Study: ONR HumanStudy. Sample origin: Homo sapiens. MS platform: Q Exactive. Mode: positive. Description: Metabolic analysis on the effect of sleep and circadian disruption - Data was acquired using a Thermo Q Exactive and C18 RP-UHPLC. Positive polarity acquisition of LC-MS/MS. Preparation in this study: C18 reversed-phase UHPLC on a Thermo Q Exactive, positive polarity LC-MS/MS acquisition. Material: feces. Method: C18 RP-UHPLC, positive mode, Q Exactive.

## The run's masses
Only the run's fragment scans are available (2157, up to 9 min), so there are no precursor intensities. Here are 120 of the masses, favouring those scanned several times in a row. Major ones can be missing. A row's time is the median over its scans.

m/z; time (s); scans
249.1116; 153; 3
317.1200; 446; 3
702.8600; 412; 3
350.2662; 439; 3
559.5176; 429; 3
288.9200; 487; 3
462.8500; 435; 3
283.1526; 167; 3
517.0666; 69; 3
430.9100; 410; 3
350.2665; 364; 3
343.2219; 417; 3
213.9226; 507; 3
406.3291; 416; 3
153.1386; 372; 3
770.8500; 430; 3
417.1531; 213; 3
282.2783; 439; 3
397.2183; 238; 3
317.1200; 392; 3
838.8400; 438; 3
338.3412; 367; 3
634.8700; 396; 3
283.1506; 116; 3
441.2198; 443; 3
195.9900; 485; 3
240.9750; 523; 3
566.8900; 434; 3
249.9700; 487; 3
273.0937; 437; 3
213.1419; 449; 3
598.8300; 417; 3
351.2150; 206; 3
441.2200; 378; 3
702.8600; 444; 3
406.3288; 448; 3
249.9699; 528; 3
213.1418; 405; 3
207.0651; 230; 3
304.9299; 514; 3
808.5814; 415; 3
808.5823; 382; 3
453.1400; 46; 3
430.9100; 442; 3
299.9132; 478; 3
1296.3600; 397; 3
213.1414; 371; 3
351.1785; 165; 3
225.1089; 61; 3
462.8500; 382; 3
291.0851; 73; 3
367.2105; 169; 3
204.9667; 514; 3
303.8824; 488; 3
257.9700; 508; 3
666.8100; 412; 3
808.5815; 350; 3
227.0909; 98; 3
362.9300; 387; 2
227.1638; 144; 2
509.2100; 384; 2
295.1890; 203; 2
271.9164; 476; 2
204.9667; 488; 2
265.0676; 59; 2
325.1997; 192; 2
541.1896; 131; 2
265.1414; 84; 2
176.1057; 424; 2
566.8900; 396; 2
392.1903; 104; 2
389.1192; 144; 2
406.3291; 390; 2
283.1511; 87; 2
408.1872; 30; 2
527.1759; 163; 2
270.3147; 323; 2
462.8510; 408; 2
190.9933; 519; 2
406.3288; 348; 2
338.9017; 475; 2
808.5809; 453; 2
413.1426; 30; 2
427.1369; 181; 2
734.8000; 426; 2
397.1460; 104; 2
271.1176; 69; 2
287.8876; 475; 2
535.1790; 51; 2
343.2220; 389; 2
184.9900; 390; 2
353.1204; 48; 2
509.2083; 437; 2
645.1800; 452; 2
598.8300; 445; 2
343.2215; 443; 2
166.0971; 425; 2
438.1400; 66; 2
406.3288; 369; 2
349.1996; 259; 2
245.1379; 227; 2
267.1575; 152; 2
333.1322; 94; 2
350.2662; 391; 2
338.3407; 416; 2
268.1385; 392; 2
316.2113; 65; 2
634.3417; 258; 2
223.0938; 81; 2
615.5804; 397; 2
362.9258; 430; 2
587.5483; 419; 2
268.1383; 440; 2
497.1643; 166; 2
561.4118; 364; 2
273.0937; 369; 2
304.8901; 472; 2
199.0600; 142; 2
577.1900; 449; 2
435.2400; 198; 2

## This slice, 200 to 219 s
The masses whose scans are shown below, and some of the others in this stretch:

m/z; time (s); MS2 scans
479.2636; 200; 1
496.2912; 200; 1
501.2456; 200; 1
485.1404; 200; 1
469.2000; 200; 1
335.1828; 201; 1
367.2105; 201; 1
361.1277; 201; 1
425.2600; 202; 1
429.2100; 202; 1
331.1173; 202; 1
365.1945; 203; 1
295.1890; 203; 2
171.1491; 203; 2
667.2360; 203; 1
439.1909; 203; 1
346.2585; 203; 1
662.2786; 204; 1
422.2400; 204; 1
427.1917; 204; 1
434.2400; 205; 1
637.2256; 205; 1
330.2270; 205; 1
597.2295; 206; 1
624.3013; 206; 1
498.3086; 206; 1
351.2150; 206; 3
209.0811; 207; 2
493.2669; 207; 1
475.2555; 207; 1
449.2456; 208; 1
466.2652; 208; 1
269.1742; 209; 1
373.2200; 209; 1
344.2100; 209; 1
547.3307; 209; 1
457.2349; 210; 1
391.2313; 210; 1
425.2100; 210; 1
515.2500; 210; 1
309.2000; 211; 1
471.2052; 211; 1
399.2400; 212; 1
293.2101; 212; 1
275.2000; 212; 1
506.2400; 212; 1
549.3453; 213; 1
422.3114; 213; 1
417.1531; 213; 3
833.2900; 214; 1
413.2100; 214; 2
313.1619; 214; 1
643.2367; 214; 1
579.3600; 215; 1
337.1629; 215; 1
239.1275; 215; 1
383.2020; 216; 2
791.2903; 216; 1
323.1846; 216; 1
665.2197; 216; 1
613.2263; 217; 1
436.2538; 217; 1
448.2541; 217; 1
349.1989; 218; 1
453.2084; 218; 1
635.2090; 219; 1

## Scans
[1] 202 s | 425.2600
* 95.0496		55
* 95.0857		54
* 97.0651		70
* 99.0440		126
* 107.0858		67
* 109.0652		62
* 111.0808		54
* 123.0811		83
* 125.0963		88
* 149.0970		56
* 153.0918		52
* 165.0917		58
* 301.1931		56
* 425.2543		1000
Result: Fragments with one fitting formula: 149.0970 C10H13O+, 107.0858 C8H11+, 95.0857 C7H11+. Formula: undetermined. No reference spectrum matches.

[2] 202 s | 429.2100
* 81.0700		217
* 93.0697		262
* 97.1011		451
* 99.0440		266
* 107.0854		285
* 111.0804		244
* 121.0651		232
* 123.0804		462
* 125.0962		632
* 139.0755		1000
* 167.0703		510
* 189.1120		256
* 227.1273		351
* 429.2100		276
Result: Fragments with one fitting formula: 107.0854 C8H11+, 97.1011 C7H13+, 93.0697 C7H9+, 81.0700 C6H9+. Candidate ion formulas, none certain: C21H33O9+, score 0.35. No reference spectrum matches.

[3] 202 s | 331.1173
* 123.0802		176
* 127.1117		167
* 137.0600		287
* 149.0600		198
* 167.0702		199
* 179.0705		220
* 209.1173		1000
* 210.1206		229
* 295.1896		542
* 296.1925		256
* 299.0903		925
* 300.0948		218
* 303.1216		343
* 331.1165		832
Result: Ion formula probably C18H19O6+. This scan alone may not settle the call.

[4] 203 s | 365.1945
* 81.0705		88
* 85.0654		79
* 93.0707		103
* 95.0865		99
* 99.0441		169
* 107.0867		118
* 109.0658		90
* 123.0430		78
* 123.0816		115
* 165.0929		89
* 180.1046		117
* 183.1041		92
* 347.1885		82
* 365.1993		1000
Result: Ion formula probably C20H29O6+. This spectrum alone may not be enough to confirm it.
Peak formulas, by exact mass:
- 81.0705 C6H9+
- 85.0654 C5H9O+
- 93.0707 C7H9+
- 95.0865 C7H11+
- 99.0441 C5H7O2+
- 107.0867 C8H11+
- 109.0658 C7H9O+
- 123.0430 C7H7O2+
- 123.0816 C8H11O+
- 365.1993 precursor

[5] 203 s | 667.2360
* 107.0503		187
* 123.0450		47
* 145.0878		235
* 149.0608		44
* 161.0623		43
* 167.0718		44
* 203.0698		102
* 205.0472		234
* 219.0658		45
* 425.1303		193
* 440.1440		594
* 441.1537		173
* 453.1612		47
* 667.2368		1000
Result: [M+Na]+ of C33H40O13; a weak lead is COc1cc(C2OCC3C(c4cc(OC)c(OC(CO)C(O)c5ccc(OC)c(O)c5OC)c(OC)c4)OCC23)cc(OC)c1O or something close to it. Likely class: Furanoid lignans.
Peak formulas, by exact mass:
- 107.0503 C7H7O+
- 123.0450 C7H7O2+
- 149.0608 C9H9O2+
- 203.0698 C12H11O3+
- 205.0472 C9H10NaO4+
- 219.0658 C12H11O4+
- 425.1303 C16H25O13+
- 667.2368 precursor
Structure candidates for C33H40O13 [M+Na]+, most likely first:
- COc1cc(C2OCC3C(c4cc(OC)c(OC(CO)C(O)c5ccc(OC)c(O)c5OC)c(OC)c4)OCC23)cc(OC)c1O 0.21
- COc1cc(C(O)C(CO)Oc2c(OC)cc(C3OCC4C(c5cc(OC)c(O)c(OC)c5)OCC34)cc2OC)cc(OC)c1O 0.13
- something else 0.66

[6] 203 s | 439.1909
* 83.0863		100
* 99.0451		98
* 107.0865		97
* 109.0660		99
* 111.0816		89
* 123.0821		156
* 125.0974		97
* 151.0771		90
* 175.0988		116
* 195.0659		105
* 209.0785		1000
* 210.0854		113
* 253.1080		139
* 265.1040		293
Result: Fragments with one fitting formula: 125.0974 C8H13O+, 111.0816 C7H11O+, 109.0660 C7H9O+, 107.0865 C8H11+, 99.0451 C5H7O2+, 83.0863 C6H11+. Formula: undetermined. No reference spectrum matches.

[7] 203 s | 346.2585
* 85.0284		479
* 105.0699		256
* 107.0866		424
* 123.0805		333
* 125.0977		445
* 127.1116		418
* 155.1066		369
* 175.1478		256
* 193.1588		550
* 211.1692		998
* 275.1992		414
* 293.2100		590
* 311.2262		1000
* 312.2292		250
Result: Ion C18H36NO5+, likely [M+NH4]+ of C18H32O5; structure open.
Peak formulas, by exact mass:
- 85.0284 C4H5O2+
- 105.0699 C8H9+
- 107.0866 C8H11+
- 123.0805 C8H11O+
- 127.1116 C8H15O+
- 155.1066 C9H15O2+ (C9H21NO3 lost)
- 175.1478 C13H19+
- 211.1692 C13H23O2+ (C5H13NO3 lost)
- 275.1992 C18H27O2+
- 293.2100 C18H29O3+ (2 H2O + NH3 lost)

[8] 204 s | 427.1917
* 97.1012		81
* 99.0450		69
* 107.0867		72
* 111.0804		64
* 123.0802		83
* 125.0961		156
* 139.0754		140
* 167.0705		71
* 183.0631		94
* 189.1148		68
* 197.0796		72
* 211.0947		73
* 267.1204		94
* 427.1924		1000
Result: Fragments with one fitting formula: 107.0867 C8H11+, 99.0450 C5H7O2+, 97.1012 C7H13+. Formula: undetermined. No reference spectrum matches.

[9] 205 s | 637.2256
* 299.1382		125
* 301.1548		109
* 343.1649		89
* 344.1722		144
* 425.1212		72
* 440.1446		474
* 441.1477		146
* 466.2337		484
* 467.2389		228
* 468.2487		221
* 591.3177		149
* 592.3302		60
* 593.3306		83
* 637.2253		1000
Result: [M+Na]+ of C32H38O12; a weak lead is buddlenol C, COc1cc(C(O)C(CO)Oc2c(OC)cc(C3OCC4C(c5cc(OC)c(O)c(OC)c5)OCC34)cc2OC)ccc1O or something close to it.
Peak formulas, by exact mass:
- 299.1382 C20H20NaO+
- 301.1548 C20H22NaO+
- 343.1649 C22H24NaO2+
- 637.2253 precursor
Structure candidates for C32H38O12 [M+Na]+, most likely first:
- buddlenol C, COc1cc(C(O)C(CO)Oc2c(OC)cc(C3OCC4C(c5cc(OC)c(O)c(OC)c5)OCC34)cc2OC)ccc1O 0.17
- COc1ccc(C(O)C(CO)Oc2c(OC)cc(C3OCC4C(c5cc(OC)c(O)c(OC)c5)OCC34)cc2OC)cc1O 0.06
- something else 0.77

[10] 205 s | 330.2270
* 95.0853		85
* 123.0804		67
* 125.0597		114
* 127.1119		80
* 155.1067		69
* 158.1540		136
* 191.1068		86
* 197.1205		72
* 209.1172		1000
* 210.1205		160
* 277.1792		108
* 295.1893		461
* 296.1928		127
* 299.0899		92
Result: Ion C17H32NO5+, likely [M+NH4]+ of C17H28O5; structure open. Much of the strong signal is not assigned to this ion.

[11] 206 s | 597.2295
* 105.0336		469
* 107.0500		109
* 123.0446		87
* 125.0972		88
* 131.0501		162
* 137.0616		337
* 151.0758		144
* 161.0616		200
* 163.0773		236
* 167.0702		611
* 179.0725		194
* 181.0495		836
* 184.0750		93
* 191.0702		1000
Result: Ion C32H37O11+, likely [M+H]+ of C32H36O11; structure open.
Peak formulas, by exact mass:
- 105.0336 C7H5O+
- 107.0500 C7H7O+
- 123.0446 C7H7O2+
- 125.0972 C8H13O+
- 131.0501 C9H7O+
- 151.0758 C9H11O2+
- 167.0702 C9H11O3+
- 181.0495 C9H9O4+
- 191.0702 C11H11O3+

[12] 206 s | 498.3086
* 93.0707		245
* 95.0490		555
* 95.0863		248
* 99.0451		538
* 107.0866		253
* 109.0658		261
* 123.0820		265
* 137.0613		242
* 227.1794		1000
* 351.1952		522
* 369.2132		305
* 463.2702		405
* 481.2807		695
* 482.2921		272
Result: Ion formula probably C26H44NO8+.
Peak formulas, by exact mass:
- 93.0707 C7H9+
- 95.0490 C6H7O+
- 95.0863 C7H11+
- 99.0451 C5H7O2+
- 107.0866 C8H11+
- 109.0658 C7H9O+
- 227.1794 C17H23+
- 351.1952 C23H27O3+
- 463.2702 C26H39O7+ (H2O + NH3 lost)
- 481.2807 C26H41O8+ (NH3 lost)

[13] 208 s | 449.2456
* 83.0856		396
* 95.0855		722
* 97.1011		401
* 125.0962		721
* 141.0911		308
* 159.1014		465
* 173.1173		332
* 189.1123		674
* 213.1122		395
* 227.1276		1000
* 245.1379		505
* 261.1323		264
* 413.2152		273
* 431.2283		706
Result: Fragments with one fitting formula: 97.1011 C7H13+, 95.0855 C7H11+, 83.0856 C6H11+. Candidate ion formulas, none certain: C24H37N2O4S+, score 0.11. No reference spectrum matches.

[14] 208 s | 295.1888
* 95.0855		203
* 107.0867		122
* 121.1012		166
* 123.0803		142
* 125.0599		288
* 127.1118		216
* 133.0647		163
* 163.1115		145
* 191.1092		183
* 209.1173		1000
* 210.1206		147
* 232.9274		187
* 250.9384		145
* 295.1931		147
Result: Appears at about the same time as scan 10, and together they fit one molecule, C17H28O5, as [M+NH4]+ there and [M+H-H2O]+ here. That would make the ion C17H27O4+.
Peak formulas, by exact mass:
- 95.0855 C7H11+
- 107.0867 C8H11+ (C9H16O4 lost)
- 121.1012 C9H13+ (C8H14O4 lost)
- 123.0803 C8H11O+ (C9H16O3 lost)
- 125.0599 C7H9O2+ (C10H18O2 lost)
- 127.1118 C8H15O+ (C9H12O3 lost)
- 133.0647 C9H9O+ (C8H18O3 lost)
- 163.1115 C11H15O+ (C6H12O3 lost)
- 209.1173 C12H17O3+ (C5H10O lost)
- 295.1931 precursor

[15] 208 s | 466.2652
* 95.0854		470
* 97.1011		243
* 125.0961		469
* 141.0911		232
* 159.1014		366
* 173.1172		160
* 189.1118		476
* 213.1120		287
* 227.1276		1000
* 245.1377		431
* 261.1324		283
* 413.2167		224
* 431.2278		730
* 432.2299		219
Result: Ion formula probably C21H40NO10+.
Peak formulas, by exact mass:
- 95.0854 C7H11+
- 97.1011 C7H13+
- 125.0961 C8H13O+
- 141.0911 C8H13O2+
- 159.1014 C8H15O3+
- 173.1172 C9H17O3+
- 189.1118 C9H17O4+
- 213.1120 C11H17O4+
- 227.1276 C12H19O4+
- 245.1377 C12H21O5+
- 261.1324 C12H21O6+
- 413.2167 C21H33O8+ (2 H2O + NH3 lost)
- 431.2278 C21H35O9+ (H2O + NH3 lost)

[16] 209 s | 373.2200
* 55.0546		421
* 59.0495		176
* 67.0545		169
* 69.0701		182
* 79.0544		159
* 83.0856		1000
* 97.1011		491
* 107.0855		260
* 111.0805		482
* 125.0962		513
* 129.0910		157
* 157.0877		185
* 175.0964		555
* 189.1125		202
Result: Ion formula probably C19H33O7+.
Peak formulas, by exact mass:
- 55.0546 C4H7+
- 59.0495 C3H7O+
- 67.0545 C5H7+
- 69.0701 C5H9+
- 79.0544 C6H7+
- 83.0856 C6H11+
- 97.1011 C7H13+
- 107.0855 C8H11+
- 111.0805 C7H11O+
- 125.0962 C8H13O+
- 129.0910 C7H13O2+
- 175.0964 C8H15O4+ (C11H18O3 lost)
- 189.1125 C9H17O4+ (C10H16O3 lost)

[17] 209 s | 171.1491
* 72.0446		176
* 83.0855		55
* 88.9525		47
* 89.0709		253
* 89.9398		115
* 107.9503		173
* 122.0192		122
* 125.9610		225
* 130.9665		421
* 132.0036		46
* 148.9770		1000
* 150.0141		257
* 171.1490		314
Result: Ion formula probably C9H19N2O+. Much of the strong signal is not assigned to this ion.

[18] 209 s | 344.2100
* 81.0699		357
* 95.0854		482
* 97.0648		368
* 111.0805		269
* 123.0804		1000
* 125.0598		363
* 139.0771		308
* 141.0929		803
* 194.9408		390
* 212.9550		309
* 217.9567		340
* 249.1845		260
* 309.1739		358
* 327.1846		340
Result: Neutral losses: NH3 to 327.1846, H2O + NH3 to 309.1739. Fragments with one fitting formula: 95.0854 C7H11+, 81.0699 C6H9+. Formula: undetermined. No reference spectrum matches.

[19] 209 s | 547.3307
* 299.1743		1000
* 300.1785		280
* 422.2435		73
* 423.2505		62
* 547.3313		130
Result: Ion C32H43N4O4+, likely [M+H]+ of C32H42N4O4; structure open. This scan alone may not settle the call.
Peak formulas, by exact mass:
- 299.1743 C18H23N2O2+
- 422.2435 C25H32N3O3+ (C7H11NO lost)
- 423.2505 C27H35O4+ (C5H8N4 lost)
- 547.3313 precursor

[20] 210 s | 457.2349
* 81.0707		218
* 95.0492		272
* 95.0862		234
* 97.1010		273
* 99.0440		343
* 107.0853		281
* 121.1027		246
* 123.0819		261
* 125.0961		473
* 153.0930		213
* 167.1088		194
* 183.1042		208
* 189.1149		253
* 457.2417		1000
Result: Fragments with one fitting formula: 107.0853 C8H11+, 97.1010 C7H13+, 95.0862 C7H11+, 81.0707 C6H9+. Formula: undetermined. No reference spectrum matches.

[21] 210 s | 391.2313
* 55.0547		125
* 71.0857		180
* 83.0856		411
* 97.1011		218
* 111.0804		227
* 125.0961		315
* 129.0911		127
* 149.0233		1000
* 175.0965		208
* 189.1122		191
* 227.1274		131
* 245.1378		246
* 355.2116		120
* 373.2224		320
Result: Ion formula probably C19H35O8+.
Peak formulas, by exact mass:
- 55.0547 C4H7+
- 71.0857 C5H11+
- 83.0856 C6H11+
- 97.1011 C7H13+
- 111.0804 C7H11O+
- 125.0961 C8H13O+
- 129.0911 C7H13O2+
- 149.0233 C8H5O3+
- 175.0965 C8H15O4+
- 189.1122 C9H17O4+
- 227.1274 C12H19O4+ (C7H16O4 lost)
- 245.1378 C12H21O5+ (C7H14O3 lost)
- 355.2116 C19H31O6+ (2 H2O lost)
- 373.2224 C19H33O7+ (H2O lost)

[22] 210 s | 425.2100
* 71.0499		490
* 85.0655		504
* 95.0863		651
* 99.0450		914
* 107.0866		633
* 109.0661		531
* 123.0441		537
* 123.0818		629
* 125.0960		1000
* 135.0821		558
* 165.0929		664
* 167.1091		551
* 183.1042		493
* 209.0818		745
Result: Fragments with one fitting formula: 123.0818 C8H11O+, 109.0661 C7H9O+, 107.0866 C8H11+, 99.0450 C5H7O2+, 95.0863 C7H11+. Formula: undetermined. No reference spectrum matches.

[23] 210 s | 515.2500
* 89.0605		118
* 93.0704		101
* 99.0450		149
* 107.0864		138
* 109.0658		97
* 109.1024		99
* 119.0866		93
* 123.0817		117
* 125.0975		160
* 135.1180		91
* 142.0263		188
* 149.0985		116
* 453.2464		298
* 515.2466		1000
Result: Ion C23H40NaO11+, likely [M+Na]+ of C23H40O11; structure open. This ion alone may not settle the call.
Peak formulas, by exact mass:
- 89.0605 C4H9O2+
- 93.0704 C7H9+
- 99.0450 C5H7O2+
- 107.0864 C8H11+
- 109.0658 C7H9O+
- 109.1024 C8H13+
- 119.0866 C9H11+
- 123.0817 C8H11O+
- 135.1180 C10H15+
- 453.2464 C22H38NaO8+ (CH2O3 lost)
- 515.2466 precursor

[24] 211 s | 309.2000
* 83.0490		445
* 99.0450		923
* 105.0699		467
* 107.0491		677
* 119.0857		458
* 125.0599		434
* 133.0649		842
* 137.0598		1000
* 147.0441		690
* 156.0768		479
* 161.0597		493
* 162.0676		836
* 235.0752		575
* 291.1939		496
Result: Fragments with one fitting formula: 119.0857 C9H11+, 105.0699 C8H9+, 99.0450 C5H7O2+. Formula: undetermined. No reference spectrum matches.

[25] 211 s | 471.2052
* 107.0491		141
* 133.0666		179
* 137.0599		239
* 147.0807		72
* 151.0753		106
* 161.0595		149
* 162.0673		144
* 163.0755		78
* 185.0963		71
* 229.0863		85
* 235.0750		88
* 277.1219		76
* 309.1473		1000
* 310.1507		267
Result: Ion formula probably C26H31O8+.
Peak formulas, by exact mass:
- 107.0491 C7H7O+
- 137.0599 C8H9O2+
- 147.0807 C10H11O+
- 151.0753 C9H11O2+
- 161.0595 C10H9O2+
- 163.0755 C10H11O2+
- 185.0963 C13H13O+
- 229.0863 C14H13O3+
- 235.0750 C16H11O2+
- 277.1219 C19H17O2+ (C7H14O6 lost)
- 309.1473 C20H21O3+ (C6H10O5 lost)

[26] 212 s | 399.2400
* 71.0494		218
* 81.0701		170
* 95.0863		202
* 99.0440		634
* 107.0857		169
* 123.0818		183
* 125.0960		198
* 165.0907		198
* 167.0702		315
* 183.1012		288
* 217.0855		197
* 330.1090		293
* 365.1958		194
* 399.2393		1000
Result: Ion formula probably C21H35O7+. This scan alone may not settle the call.
Peak formulas, by exact mass:
- 71.0494 C4H7O+
- 81.0701 C6H9+
- 95.0863 C7H11+
- 99.0440 C5H7O2+
- 107.0857 C8H11+
- 123.0818 C8H11O+
- 125.0960 C8H13O+
- 165.0907 C10H13O2+
- 167.0702 C9H11O3+
- 183.1012 C10H15O3+
- 217.0855 C13H13O3+
- 365.1958 C20H29O6+
- 399.2393 precursor

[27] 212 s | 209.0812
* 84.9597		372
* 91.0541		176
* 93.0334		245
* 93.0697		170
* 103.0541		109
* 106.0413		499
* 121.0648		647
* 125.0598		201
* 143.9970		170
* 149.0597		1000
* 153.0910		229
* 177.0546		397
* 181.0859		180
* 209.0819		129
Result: The ion is C11H13O4+.
Peak formulas, by exact mass:
- 91.0541 C7H7+ (C4H6O4 lost)
- 93.0334 C6H5O+ (C5H8O3 lost)
- 93.0697 C7H9+ (C4H4O4 lost)
- 103.0541 C8H7+ (C3H6O4 lost)
- 121.0648 C8H9O+ (C3H4O3 lost)
- 125.0598 C7H9O2+ (C4H4O2 lost)
- 149.0597 C9H9O2+ (C2H4O2 lost)
- 153.0910 C9H13O2+ (C2O2 lost)
- 177.0546 C10H9O3+ (CH4O lost)
- 181.0859 C10H13O3+ (CO lost)
- 209.0819 precursor

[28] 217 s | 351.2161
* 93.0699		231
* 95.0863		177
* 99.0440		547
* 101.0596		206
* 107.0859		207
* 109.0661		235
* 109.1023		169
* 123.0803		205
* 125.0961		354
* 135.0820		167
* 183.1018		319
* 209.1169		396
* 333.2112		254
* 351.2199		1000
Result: This mass peaks at the same time as that of scan 7, and together they fit one molecule, C18H32O5, as [M+NH4]+ there and [M+Na]+ here. From this scan alone: The ion is C20H31O5+.
Peak formulas, by exact mass:
- 93.0699 C7H9+
- 95.0863 C7H11+
- 99.0440 C5H7O2+
- 101.0596 C5H9O2+
- 107.0859 C8H11+
- 109.0661 C7H9O+
- 109.1023 C8H13+
- 123.0803 C8H11O+
- 125.0961 C8H13O+
- 183.1018 C10H15O3+ (C10H16O2 lost)
- 209.1169 C12H17O3+ (C8H14O2 lost)
- 351.2199 precursor

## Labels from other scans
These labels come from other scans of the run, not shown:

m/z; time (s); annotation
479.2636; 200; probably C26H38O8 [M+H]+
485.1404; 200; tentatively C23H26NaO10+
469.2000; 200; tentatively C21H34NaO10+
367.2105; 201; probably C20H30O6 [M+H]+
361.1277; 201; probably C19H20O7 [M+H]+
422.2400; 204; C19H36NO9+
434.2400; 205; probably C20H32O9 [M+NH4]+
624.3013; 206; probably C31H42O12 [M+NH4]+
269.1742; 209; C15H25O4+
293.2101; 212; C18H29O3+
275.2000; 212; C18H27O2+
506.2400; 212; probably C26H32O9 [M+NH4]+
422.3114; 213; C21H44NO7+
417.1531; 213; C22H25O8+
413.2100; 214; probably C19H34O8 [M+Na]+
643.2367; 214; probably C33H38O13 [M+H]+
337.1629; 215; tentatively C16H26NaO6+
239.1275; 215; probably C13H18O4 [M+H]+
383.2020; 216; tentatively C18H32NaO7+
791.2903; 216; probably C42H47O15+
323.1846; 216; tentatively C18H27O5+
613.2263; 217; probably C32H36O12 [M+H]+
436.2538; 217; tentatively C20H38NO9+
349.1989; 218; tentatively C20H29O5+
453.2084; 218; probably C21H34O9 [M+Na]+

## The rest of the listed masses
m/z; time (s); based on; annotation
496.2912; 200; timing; probably [M+NH4]+ of the molecule that gives 479.2636 (C26H38O8)
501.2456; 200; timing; probably [M+Na]+ of the molecule that gives 479.2636 (C26H38O8)
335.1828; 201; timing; probably [M+Na]+ of the molecule that gives 330.2270 (C17H28O5)
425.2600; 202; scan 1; no label
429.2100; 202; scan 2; no label
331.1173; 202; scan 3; tentatively C18H19O6+
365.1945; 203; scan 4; tentatively C20H29O6+
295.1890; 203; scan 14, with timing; probably [M+H-H2O]+ of the molecule that gives 330.2270 (C17H28O5)
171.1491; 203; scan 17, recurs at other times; tentatively C9H19N2O+ (the spectrum may be mixed) (perhaps background, or a peak's tail)
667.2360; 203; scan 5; tentatively COc1cc(C2OCC3C(c4cc(OC)c(OC(CO)C(O)c5ccc(OC)c(O)c5OC)c(OC)c4)OCC23)cc(OC)c1O or an isomer, C33H40O13 [M+Na]+
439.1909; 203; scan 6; no label
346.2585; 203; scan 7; probably C18H32O5 [M+NH4]+
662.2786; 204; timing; probably [M+NH4]+ of the molecule that gives 667.2360 (C33H40O13)
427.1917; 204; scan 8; no label
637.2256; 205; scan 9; tentatively buddlenol C or an isomer, C32H38O12 [M+Na]+
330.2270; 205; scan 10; probably C17H28O5 [M+NH4]+ (the spectrum may be mixed)
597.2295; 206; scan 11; probably C32H36O11 [M+H]+
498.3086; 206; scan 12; tentatively C26H44NO8+
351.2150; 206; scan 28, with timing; C20H31O5+, though it may just be [M+Na]+ of the molecule that gives 346.2585 (C18H32O5)
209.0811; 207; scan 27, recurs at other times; C11H13O4+ (perhaps background, or a peak's tail)
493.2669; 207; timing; probably [M+H]+ of the molecule that gives 515.2500 (C23H40O11)
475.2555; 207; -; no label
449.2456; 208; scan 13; no label
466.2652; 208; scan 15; tentatively C21H40NO10+
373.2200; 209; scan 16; tentatively C19H33O7+
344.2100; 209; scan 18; no label
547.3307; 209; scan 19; probably C32H42N4O4 [M+H]+
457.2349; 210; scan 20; no label
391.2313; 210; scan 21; tentatively C19H35O8+
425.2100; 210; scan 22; no label
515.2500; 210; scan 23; probably C23H40O11 [M+Na]+
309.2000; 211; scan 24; no label
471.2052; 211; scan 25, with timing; probably [M+H-H2O]+ of the molecule that gives 506.2400 (C26H32O9)
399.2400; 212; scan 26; tentatively C21H35O7+
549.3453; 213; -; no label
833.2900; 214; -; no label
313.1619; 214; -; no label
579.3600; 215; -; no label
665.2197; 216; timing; probably [M+Na]+ of the molecule that gives 643.2367 (C33H38O13)
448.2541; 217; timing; probably [M+NH4]+ of the molecule that gives 453.2084 (C21H34O9)
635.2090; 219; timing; probably [M+Na]+ of the molecule that gives 613.2263 (C32H36O12)

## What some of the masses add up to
- At 200 s, 3 masses probably come from one molecule, C26H38O8: 479.2636 [M+H]+, 501.2456 [M+Na]+ and 496.2912 [M+NH4]+.
- At 203 s, 2 masses probably come from one molecule, tentatively COc1cc(C2OCC3C(c4cc(OC)c(OC(CO)C(O)c5ccc(OC)c(O)c5OC)c(OC)c4)OCC23)cc(OC)c1O or an isomer (C33H40O13): 667.2360 [M+Na]+ and 662.2786 [M+NH4]+.
- At 205 s, 3 masses probably come from one molecule, C17H28O5: 330.2270 [M+NH4]+, 335.1828 [M+Na]+ and 295.1890 [M+H-H2O]+.
- At 210 s, 2 masses probably come from one molecule, C23H40O11: 515.2500 [M+Na]+ and 493.2669 [M+H]+.
- At 212 s, 2 masses probably come from one molecule, C26H32O9: 506.2400 [M+NH4]+ and 471.2052 [M+H-H2O]+.
- At 214 s, 2 masses probably come from one molecule, C33H38O13: 643.2367 [M+H]+ and 665.2197 [M+Na]+.
- At 217 s, 2 masses probably come from one molecule, C32H36O12: 613.2263 [M+H]+ and 635.2090 [M+Na]+.
- At 218 s, 2 masses probably come from one molecule, C21H34O9: 453.2084 [M+Na]+ and 448.2541 [M+NH4]+.